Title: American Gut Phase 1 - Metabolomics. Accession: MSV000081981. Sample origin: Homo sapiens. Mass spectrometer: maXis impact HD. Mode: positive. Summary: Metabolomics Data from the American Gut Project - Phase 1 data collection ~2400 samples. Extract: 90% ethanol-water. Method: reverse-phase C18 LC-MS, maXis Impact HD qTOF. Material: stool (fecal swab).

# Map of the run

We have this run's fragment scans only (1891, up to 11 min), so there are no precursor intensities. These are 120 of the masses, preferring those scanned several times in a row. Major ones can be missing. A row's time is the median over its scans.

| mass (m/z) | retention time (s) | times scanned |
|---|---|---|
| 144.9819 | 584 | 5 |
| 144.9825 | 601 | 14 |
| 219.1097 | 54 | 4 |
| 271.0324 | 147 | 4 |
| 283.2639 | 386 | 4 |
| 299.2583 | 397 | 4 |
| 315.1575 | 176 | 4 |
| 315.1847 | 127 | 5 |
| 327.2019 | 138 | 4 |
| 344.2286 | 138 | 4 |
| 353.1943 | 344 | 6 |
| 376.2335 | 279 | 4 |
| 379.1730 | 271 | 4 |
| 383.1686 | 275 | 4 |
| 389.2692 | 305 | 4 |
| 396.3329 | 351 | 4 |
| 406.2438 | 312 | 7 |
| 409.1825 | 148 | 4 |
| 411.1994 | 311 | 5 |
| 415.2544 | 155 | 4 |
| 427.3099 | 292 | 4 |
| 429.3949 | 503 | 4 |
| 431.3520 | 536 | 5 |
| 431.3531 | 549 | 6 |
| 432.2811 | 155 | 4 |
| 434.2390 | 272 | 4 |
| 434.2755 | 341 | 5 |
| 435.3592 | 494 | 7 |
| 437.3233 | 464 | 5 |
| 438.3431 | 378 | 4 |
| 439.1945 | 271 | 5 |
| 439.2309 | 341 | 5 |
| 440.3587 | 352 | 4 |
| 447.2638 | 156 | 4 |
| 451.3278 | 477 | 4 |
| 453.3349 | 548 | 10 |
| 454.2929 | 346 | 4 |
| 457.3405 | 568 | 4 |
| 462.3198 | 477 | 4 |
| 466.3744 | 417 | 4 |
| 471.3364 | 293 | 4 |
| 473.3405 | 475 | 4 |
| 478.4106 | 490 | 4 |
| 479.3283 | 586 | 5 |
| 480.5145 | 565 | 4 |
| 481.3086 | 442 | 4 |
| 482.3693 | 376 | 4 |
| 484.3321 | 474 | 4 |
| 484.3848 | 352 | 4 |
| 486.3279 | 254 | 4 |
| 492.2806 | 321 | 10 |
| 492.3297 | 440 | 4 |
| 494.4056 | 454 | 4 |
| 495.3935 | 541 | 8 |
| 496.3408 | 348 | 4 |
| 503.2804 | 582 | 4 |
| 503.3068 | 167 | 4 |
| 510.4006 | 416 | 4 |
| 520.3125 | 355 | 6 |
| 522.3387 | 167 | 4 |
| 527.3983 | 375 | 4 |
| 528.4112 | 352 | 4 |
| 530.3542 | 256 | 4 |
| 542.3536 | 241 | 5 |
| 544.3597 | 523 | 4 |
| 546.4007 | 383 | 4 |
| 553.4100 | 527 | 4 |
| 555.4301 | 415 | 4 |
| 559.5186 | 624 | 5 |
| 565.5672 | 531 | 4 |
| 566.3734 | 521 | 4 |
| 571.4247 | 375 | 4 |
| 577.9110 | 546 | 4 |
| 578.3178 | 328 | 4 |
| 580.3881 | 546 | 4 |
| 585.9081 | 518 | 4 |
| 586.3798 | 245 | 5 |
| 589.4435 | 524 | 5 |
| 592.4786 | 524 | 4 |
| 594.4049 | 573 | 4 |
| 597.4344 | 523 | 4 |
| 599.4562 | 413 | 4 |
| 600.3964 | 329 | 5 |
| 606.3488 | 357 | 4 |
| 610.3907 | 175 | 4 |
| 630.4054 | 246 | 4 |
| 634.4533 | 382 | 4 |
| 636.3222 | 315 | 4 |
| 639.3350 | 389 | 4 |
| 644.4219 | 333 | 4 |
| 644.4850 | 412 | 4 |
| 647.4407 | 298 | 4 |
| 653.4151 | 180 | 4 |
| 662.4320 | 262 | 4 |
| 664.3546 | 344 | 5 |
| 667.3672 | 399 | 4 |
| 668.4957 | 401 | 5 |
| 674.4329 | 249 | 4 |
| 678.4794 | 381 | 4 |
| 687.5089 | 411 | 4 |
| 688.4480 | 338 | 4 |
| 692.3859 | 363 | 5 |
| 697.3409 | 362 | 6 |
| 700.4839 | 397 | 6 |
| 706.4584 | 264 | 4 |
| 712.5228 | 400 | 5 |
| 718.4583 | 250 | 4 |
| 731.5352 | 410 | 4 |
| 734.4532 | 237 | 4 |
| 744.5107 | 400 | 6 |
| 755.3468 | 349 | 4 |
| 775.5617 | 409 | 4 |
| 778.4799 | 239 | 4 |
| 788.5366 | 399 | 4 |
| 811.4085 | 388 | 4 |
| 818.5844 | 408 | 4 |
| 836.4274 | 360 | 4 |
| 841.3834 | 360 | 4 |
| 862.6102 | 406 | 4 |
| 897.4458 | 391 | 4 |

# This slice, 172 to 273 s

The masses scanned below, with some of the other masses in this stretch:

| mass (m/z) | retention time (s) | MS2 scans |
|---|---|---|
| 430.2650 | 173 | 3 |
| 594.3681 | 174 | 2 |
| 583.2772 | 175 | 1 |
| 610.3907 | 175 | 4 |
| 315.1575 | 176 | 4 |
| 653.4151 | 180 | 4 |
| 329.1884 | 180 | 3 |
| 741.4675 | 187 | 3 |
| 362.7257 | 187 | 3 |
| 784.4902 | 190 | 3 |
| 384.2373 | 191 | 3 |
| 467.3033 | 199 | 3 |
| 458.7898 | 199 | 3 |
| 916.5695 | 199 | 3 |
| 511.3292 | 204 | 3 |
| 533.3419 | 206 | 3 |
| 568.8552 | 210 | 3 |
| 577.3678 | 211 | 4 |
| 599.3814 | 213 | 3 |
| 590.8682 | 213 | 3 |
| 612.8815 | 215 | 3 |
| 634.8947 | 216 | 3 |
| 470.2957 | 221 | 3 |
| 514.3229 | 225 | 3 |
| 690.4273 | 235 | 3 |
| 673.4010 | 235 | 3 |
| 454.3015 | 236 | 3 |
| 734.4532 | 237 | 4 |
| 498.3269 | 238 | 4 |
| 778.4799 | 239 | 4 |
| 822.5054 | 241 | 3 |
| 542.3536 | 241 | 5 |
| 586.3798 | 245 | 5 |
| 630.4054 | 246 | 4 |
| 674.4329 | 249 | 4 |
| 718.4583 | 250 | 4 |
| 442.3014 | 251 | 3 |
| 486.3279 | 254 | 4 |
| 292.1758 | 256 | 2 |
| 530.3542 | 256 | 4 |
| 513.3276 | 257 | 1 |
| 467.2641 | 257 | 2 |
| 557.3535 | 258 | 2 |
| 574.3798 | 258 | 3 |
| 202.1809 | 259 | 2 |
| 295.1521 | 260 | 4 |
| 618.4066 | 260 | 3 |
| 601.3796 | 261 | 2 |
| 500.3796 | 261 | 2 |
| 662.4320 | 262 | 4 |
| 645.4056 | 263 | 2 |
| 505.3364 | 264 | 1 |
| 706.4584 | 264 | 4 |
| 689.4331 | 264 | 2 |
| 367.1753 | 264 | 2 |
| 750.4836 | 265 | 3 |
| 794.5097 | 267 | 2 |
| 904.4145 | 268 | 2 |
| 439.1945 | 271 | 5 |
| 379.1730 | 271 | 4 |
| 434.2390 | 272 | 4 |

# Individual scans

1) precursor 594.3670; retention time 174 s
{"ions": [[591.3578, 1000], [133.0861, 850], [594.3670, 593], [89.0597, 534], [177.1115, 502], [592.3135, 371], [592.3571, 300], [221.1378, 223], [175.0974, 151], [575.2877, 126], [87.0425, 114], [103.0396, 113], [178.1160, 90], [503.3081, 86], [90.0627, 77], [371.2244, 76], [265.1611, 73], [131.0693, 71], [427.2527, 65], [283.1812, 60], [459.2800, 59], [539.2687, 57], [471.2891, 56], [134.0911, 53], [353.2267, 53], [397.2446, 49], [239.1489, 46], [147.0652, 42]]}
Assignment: Ion C25H56NO14+, likely [M+NH4]+ of C25H52O14; structure open. Class: Organooxygen compounds.
Assigned peaks: m/z 89.0597 C4H9O2+ | m/z 103.0396 C4H7O3+ | m/z 131.0693 C6H11O3+ | m/z 147.0652 C6H11O4+ | m/z 221.1378 C10H21O5+ | m/z 239.1489 C10H23O6+ | m/z 459.2800 C20H43O11+ | m/z 594.3670 C25H56NO14+ (precursor)

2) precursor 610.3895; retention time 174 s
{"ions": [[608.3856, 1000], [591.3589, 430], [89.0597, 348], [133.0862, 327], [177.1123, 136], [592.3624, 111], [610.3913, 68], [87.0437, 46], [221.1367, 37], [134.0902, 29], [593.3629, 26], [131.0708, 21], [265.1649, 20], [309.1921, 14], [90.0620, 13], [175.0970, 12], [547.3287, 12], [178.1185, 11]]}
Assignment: Fragments with one fitting formula: 89.0597 C4H9O2+. Commonly read as 89.0597 (polyethylene glycol unit), though other structures fit. No formula scored well. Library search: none.

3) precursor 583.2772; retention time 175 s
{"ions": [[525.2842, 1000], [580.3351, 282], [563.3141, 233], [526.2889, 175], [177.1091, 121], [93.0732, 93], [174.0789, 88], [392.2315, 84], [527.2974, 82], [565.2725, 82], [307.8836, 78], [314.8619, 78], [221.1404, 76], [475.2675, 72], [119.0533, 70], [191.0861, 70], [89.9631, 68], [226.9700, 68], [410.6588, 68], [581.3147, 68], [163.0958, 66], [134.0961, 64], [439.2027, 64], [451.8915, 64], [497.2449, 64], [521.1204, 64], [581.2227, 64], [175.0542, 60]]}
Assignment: Fragments with one fitting formula: 134.0961 C9H12N+. No formula scored well. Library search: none.

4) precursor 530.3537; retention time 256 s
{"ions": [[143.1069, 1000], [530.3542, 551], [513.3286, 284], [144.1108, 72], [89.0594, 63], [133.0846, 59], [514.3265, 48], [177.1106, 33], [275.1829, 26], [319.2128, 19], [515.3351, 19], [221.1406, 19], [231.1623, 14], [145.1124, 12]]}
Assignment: Likely CCCCCC(=O)OCCOCCOCCOCCOCCOCCOCCOCCOCCO (C24H48O11, [M+NH4]+). Class: Fatty Acyls.
Ranked candidates for C24H48O11 [M+NH4]+: CCCCCC(=O)OCCOCCOCCOCCOCCOCCOCCOCCOCCO, p=72% | other, p=28%
Assigned peaks: m/z 89.0594 C4H9O2+ (piece *CCOCCO) | m/z 143.1069 C8H15O2+ (piece *CCOC(=O)CCCCC) | m/z 513.3286 C24H49O11+ | m/z 530.3542 C24H52NO11+ (precursor)

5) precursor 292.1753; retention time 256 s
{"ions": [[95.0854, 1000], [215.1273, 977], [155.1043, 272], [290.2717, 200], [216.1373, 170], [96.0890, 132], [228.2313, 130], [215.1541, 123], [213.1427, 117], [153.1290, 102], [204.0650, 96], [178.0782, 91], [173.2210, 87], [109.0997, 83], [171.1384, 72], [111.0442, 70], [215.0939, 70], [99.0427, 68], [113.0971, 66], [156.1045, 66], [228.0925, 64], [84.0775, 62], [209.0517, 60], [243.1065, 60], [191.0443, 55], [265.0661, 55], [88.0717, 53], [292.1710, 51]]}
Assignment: Ion C13H26NO6+, likely [M+NH4]+ of C13H22O6; structure open. Class: Carboxylic acids and derivatives. This scan alone may not settle the call.
Ranked candidates for C13H22O6 [M+NH4]+: 2,2-bis(acetyloxymethyl)pentyl acetate, CCCC(COC(C)=O)(COC(C)=O)COC(C)=O, p=5% | CCCCC(OC(C)=O)C(COC(C)=O)OC(C)=O (in silico), p=4% | 4,7-diacetyloxyheptyl acetate, CC(=O)OCCCC(CCCOC(C)=O)OC(C)=O, p=3% | other, p=88%
Assigned peaks: m/z 95.0854 C7H11+ | m/z 111.0442 C6H7O2+ | m/z 171.1384 C10H19O2+ | m/z 215.1273 C11H19O4+

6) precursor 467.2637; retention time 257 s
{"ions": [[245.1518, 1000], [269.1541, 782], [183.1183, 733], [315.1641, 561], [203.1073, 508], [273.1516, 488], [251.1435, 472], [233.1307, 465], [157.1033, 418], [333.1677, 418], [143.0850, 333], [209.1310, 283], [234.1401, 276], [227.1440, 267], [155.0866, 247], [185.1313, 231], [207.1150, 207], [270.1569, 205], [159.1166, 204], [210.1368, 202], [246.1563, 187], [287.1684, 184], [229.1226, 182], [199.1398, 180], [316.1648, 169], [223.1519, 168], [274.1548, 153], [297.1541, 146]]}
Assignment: Ion C25H39O8+, likely [M+H]+ of C25H38O8; structure open.

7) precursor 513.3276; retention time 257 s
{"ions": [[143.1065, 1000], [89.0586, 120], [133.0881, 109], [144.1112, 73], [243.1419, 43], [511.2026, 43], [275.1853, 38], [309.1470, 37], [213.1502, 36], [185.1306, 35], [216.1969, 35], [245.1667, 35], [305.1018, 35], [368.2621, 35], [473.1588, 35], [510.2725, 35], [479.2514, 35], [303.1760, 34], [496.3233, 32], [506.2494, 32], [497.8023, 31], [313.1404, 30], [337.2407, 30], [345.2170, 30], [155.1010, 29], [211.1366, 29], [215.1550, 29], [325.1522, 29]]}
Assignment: Elutes with scan 4, and the two masses fit one molecule, C24H48O11, as [M+NH4]+ there and [M+H]+ here. That would make the ion C24H49O11+.
Assigned peaks: m/z 89.0586 C4H9O2+ | m/z 143.1065 C8H15O2+

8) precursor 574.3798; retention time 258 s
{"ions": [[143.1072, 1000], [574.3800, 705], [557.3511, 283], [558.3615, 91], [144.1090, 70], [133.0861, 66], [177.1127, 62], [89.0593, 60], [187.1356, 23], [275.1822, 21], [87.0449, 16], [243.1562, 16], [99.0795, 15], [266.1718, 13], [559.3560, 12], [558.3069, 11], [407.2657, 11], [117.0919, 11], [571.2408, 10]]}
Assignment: Likely CCCCCC(=O)OCCOCCOCCOCCOCCOCCOCCOCCOCCOCCO (C26H52O12, [M+NH4]+). Class: Fatty Acyls.
Ranked candidates for C26H52O12 [M+NH4]+: CCCCCC(=O)OCCOCCOCCOCCOCCOCCOCCOCCOCCOCCO, p=71% | CCC(C)(C)C(=O)OCCOCCOCCOCCOCCOCCOCCOCCOCCOCCO, p=4% | other, p=25%
Assigned peaks: m/z 89.0593 C4H9O2+ (piece *CCOCCO) | m/z 143.1072 C8H15O2+ (piece *CCOC(=O)CCCCC) | m/z 557.3511 C26H53O12+ | m/z 574.3800 C26H56NO12+ (precursor)

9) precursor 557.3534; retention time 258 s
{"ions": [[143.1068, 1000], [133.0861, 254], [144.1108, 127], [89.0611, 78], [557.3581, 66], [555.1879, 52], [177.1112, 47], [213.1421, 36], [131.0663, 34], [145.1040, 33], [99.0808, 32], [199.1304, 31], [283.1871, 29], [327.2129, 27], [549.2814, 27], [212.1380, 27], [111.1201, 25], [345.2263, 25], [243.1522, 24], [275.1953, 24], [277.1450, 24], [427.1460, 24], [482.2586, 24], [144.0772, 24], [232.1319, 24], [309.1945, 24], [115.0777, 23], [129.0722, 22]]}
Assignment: Comes out with scan 8, and the two masses fit one molecule, C26H52O12, as [M+NH4]+ there and [M+H]+ here. That would make the ion C26H53O12+.
Assigned peaks: m/z 143.1068 C8H15O2+ | m/z 557.3581 C26H53O12+ (precursor)

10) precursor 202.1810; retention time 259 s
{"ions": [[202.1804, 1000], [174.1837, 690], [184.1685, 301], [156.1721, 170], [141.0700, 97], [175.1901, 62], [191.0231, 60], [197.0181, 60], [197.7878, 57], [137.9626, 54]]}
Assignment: Composition C11H24NO2+; not identified further. This scan alone may not settle the call.

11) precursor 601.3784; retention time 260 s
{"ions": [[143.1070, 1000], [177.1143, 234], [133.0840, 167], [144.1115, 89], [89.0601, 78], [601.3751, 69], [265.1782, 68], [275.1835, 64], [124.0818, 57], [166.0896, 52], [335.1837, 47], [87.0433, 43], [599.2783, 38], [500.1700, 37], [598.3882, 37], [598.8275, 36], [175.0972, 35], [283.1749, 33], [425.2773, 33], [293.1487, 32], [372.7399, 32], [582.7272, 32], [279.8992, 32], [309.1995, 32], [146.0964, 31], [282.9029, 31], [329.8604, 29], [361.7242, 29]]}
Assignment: Ion formula probably C28H57O13+. This scan alone may not settle the call.
Assigned peaks: m/z 87.0433 C4H7O2+ | m/z 89.0601 C4H9O2+ | m/z 143.1070 C8H15O2+ | m/z 265.1782 C16H25O3+ | m/z 275.1835 C14H27O5+ | m/z 601.3751 C28H57O13+ (precursor)

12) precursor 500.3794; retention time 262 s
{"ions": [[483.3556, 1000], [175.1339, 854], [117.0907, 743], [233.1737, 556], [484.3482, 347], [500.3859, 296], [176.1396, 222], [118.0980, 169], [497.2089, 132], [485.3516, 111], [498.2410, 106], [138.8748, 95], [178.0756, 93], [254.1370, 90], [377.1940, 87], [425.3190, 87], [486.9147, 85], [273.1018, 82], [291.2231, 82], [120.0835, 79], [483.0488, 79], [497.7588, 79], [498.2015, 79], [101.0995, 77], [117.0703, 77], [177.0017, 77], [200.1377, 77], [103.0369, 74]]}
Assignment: Ion formula probably C24H54NO9+. This scan alone may not settle the call.

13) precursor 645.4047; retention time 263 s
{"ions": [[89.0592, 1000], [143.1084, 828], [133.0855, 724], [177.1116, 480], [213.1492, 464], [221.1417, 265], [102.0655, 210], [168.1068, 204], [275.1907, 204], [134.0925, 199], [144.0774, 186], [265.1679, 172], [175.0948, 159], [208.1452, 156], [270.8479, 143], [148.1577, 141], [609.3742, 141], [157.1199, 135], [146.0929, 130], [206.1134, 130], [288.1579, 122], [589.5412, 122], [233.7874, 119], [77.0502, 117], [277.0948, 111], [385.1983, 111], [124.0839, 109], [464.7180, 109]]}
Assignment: Ion formula probably C30H61O14+.

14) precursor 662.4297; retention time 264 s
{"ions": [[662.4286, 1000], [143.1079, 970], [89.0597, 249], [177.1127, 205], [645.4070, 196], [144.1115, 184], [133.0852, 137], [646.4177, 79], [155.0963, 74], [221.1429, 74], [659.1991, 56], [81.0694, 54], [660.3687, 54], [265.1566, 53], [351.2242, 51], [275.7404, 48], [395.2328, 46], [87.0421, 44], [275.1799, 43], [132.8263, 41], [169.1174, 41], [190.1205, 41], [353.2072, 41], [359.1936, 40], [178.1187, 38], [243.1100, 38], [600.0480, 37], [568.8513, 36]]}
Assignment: Composition C30H64NO14+; not identified further. This scan alone may not settle the call.

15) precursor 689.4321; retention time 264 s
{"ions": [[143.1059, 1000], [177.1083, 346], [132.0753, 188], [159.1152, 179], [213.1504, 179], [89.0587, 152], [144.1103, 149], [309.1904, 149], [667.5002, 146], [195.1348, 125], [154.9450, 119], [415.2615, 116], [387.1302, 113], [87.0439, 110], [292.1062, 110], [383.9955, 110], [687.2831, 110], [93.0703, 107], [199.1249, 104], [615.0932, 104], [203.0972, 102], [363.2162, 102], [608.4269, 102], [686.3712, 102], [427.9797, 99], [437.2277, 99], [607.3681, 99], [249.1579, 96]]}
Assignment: Ion formula probably C32H65O15+. This ion alone may not settle the call.

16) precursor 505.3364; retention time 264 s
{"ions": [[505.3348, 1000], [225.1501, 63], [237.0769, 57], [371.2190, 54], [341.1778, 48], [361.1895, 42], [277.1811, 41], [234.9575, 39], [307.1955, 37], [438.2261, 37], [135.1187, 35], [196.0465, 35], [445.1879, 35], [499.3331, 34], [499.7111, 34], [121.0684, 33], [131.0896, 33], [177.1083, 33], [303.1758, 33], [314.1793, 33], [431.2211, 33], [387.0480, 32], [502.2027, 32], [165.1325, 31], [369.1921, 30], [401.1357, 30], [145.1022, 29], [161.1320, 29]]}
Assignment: Ion formula probably C24H50NaO9+. This ion alone may not settle the call.

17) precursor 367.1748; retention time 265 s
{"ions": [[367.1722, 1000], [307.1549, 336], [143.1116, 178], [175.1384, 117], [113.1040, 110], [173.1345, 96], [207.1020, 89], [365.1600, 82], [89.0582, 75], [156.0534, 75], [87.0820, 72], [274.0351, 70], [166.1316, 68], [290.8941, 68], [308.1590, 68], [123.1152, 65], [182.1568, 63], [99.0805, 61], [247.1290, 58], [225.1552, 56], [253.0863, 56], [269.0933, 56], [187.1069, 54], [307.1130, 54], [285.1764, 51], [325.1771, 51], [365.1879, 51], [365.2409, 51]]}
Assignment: Ion formula probably C17H28NaO7+. This scan alone may not settle the call.

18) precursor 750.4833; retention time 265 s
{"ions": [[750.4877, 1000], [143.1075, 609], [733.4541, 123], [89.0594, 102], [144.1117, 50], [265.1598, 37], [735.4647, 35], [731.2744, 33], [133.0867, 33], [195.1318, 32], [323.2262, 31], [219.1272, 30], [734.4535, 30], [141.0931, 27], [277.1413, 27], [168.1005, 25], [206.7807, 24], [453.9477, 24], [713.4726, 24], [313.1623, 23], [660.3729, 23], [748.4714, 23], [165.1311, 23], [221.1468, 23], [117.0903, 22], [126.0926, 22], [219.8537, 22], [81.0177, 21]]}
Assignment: Ion formula probably C34H72NO16+. This scan alone may not settle the call.

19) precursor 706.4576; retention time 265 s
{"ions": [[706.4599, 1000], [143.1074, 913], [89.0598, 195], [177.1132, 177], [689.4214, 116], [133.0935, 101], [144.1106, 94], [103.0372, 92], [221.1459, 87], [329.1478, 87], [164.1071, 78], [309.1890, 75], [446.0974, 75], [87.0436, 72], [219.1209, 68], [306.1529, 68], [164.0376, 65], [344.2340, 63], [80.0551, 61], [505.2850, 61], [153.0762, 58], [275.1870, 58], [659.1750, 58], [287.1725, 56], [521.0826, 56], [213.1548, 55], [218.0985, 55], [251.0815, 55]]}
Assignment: Ion formula probably C32H68NO15+. This scan alone may not settle the call.
Assigned peaks: m/z 87.0436 C4H7O2+ | m/z 89.0598 C4H9O2+ | m/z 143.1074 C8H15O2+ | m/z 153.0762 C5H13O5+ | m/z 164.1071 C10H14NO+ | m/z 306.1529 C13H24NO7+ | m/z 309.1890 C14H29O7+ | m/z 505.2850 C21H45O13+ | m/z 706.4599 C32H68NO15+ (precursor)

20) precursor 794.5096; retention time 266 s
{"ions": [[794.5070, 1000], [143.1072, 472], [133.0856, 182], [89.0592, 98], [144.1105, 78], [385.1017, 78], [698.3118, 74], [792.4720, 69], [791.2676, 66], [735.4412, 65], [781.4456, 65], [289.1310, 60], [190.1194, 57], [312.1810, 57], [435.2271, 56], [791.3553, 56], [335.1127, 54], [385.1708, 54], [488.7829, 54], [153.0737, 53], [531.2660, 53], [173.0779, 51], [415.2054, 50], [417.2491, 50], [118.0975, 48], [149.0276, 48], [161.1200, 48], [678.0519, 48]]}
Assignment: Fragments with one fitting formula: 143.1072 C8H15O2+, 118.0975 C4H12N3O+, 89.0592 C4H9O2+. Commonly read as 89.0592 (polyethylene glycol unit), though other structures fit. No formula scored well. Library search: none.

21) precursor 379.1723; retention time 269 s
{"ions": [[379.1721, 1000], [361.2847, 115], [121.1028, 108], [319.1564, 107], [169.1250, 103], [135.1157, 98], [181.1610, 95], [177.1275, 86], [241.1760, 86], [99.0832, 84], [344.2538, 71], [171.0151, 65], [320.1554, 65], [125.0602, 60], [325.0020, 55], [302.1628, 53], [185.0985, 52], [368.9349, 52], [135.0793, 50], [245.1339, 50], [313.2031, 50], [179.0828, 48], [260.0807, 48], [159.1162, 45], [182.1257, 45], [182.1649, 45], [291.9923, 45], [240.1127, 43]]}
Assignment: Ion formula probably C18H28NaO7+. This scan alone may not settle the call.

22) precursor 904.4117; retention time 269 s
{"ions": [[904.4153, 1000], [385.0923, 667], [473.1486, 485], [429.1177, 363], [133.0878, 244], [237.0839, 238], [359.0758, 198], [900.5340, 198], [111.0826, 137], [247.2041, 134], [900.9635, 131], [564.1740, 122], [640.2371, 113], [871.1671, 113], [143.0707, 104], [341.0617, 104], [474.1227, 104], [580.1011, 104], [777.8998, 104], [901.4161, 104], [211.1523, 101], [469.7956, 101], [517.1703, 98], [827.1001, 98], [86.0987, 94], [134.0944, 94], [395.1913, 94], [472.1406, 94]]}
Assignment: Tentatively Elbasvir, COC(=O)NC(C(=O)N1CCCC1c1nc(-c2ccc3c(c2)OC(c2ccccc2)n2c-3cc3cc(-c4c[nH]c(C5CCCN5C(=O)C(NC(=O)OC)C(C)C)n4)ccc32)c[nH]1)C(C)C or a related isomer (C49H55N9O7, [M+Na]+).
Ranked candidates for C49H55N9O7 [M+Na]+: Elbasvir, COC(=O)NC(C(=O)N1CCCC1c1nc(-c2ccc3c(c2)OC(c2ccccc2)n2c-3cc3cc(-c4c[nH]c(C5CCCN5C(=O)C(NC(=O)OC)C(C)C)n4)ccc32)c[nH]1)C(C)C, p=32% | other, p=68%
Assigned peaks: m/z 134.0944 C7H13NNa+ | m/z 143.0707 C7H11O3+ | m/z 211.1523 C8H20N4NaO+ | m/z 904.4153 C49H55N9NaO7+ (precursor)

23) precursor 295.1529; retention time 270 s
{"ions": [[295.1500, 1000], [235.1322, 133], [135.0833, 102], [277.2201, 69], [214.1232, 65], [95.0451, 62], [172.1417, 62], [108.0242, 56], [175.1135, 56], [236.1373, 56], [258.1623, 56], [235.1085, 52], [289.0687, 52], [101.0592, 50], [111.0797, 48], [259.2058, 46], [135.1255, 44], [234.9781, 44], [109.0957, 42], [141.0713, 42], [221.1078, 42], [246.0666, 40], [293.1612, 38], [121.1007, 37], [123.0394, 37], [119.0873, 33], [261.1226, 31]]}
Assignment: Ion formula probably C14H24NaO5+. This scan alone may not settle the call.

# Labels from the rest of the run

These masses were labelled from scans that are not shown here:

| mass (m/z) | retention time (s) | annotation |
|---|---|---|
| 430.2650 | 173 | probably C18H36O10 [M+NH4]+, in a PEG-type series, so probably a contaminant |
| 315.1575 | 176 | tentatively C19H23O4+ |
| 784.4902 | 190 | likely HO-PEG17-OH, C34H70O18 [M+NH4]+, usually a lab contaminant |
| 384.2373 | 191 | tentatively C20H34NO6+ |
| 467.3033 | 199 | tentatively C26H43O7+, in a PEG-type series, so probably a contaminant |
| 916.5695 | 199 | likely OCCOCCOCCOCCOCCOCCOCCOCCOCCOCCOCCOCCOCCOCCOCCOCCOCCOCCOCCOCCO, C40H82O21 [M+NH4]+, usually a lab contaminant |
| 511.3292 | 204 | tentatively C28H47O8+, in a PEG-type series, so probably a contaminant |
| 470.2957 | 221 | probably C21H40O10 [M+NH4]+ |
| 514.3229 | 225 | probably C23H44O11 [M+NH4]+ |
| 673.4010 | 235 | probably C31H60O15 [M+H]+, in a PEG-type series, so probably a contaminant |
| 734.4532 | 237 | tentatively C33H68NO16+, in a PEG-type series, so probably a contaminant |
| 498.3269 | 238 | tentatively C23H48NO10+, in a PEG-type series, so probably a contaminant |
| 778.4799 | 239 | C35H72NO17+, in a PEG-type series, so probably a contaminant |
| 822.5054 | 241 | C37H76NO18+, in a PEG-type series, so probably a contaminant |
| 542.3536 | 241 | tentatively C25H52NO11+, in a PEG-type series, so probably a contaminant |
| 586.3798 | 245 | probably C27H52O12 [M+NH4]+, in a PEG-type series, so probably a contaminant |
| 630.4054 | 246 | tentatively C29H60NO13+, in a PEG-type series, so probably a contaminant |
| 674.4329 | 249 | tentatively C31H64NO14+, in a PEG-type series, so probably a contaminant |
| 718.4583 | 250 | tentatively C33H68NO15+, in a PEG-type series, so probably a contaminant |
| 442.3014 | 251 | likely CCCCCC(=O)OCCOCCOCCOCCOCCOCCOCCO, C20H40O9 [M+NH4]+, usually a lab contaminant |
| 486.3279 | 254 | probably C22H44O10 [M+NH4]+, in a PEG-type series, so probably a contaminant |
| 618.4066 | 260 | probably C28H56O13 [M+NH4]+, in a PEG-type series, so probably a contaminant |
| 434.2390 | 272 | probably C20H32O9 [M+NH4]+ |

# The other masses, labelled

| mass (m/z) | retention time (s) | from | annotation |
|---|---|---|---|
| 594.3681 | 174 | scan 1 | probably C25H52O14 [M+NH4]+, in a PEG-type series, so probably a contaminant |
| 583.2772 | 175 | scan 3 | unlabelled |
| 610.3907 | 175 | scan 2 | unlabelled |
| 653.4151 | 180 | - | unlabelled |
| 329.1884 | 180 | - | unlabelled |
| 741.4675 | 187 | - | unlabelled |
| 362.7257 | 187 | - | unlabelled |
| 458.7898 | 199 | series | likely a PEG-type polymer or detergent, in a series 44.026 Da apart in neutral mass |
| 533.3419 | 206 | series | likely a PEG-type polymer or detergent, in a series 44.026 Da apart in neutral mass |
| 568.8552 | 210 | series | likely a PEG-type polymer or detergent, in a series 44.026 Da apart in neutral mass |
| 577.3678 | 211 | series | likely a PEG-type polymer or detergent, in a series 44.026 Da apart in neutral mass |
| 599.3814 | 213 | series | likely a PEG-type polymer or detergent, in a series 44.026 Da apart in neutral mass |
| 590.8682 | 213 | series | likely a PEG-type polymer or detergent, in a series 44.026 Da apart in neutral mass |
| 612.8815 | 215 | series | likely a PEG-type polymer or detergent, in a series 44.026 Da apart in neutral mass |
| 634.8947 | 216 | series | likely a PEG-type polymer or detergent, in a series 44.026 Da apart in neutral mass |
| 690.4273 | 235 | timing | probably [M+NH4]+ of the molecule that gives 673.4010 (C31H60O15), in a PEG-type series, so probably a contaminant |
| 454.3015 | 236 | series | likely a PEG-type polymer or detergent, in a series 44.026 Da apart in neutral mass |
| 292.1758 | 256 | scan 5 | probably C13H22O6 [M+NH4]+ |
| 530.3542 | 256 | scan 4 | likely CCCCCC(=O)OCCOCCOCCOCCOCCOCCOCCOCCOCCO, C24H48O11 [M+NH4]+, usually a lab contaminant |
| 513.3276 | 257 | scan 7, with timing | probably [M+H]+ of the molecule that gives 530.3542 (likely CCCCCC(=O)OCCOCCOCCOCCOCCOCCOCCOCCOCCO), usually a lab contaminant |
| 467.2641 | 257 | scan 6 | probably C25H38O8 [M+H]+ |
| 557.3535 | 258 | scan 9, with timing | probably [M+H]+ of the molecule that gives 574.3798 (likely CCCCCC(=O)OCCOCCOCCOCCOCCOCCOCCOCCOCCOCCO), usually a lab contaminant |
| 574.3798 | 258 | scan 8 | likely CCCCCC(=O)OCCOCCOCCOCCOCCOCCOCCOCCOCCOCCO, C26H52O12 [M+NH4]+, usually a lab contaminant |
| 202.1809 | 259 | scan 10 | probably C11H24NO2+ |
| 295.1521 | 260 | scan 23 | tentatively C14H24NaO5+ |
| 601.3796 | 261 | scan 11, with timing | probably [M+H]+ of the molecule that gives 618.4066 (C28H56O13), in a PEG-type series, so probably a contaminant |
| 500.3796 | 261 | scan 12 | tentatively C24H54NO9+ |
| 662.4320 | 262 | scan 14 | probably C30H64NO14+, in a PEG-type series, so probably a contaminant |
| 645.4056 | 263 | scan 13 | tentatively C30H61O14+, in a PEG-type series, so probably a contaminant |
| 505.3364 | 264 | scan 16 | tentatively C24H50NaO9+ |
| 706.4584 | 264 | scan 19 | tentatively C32H68NO15+, in a PEG-type series, so probably a contaminant |
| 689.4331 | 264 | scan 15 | tentatively C32H65O15+, in a PEG-type series, so probably a contaminant |
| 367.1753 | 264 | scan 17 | tentatively C17H28NaO7+ |
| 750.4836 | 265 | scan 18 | tentatively C34H72NO16+, in a PEG-type series, so probably a contaminant |
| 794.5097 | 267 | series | likely a PEG-type polymer or detergent, in a series 44.026 Da apart in neutral mass |
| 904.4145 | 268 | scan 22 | tentatively Elbasvir or an isomer, C49H55N9O7 [M+Na]+ |
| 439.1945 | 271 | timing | probably [M+Na]+ of the molecule that gives 434.2390 (C20H32O9) |
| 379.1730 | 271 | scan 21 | tentatively C18H28NaO7+ |

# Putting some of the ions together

- At 235 s, 2 masses probably come from one molecule, C31H60O15, in a PEG-type series, so probably a contaminant: 673.4010 [M+H]+ and 690.4273 [M+NH4]+.
- At 256 s, 2 masses probably come from one molecule, likely CCCCCC(=O)OCCOCCOCCOCCOCCOCCOCCOCCOCCO (C24H48O11), usually a lab contaminant: 530.3542 [M+NH4]+ and 513.3276 [M+H]+.
- At 258 s, 2 masses probably come from one molecule, likely CCCCCC(=O)OCCOCCOCCOCCOCCOCCOCCOCCOCCOCCO (C26H52O12), usually a lab contaminant: 574.3798 [M+NH4]+ and 557.3535 [M+H]+.
- At 260 s, 2 masses probably come from one molecule, C28H56O13, in a PEG-type series, so probably a contaminant: 618.4066 [M+NH4]+ and 601.3796 [M+H]+.
- At 272 s, 2 masses probably come from one molecule, C20H32O9: 434.2390 [M+NH4]+ and 439.1945 [M+Na]+.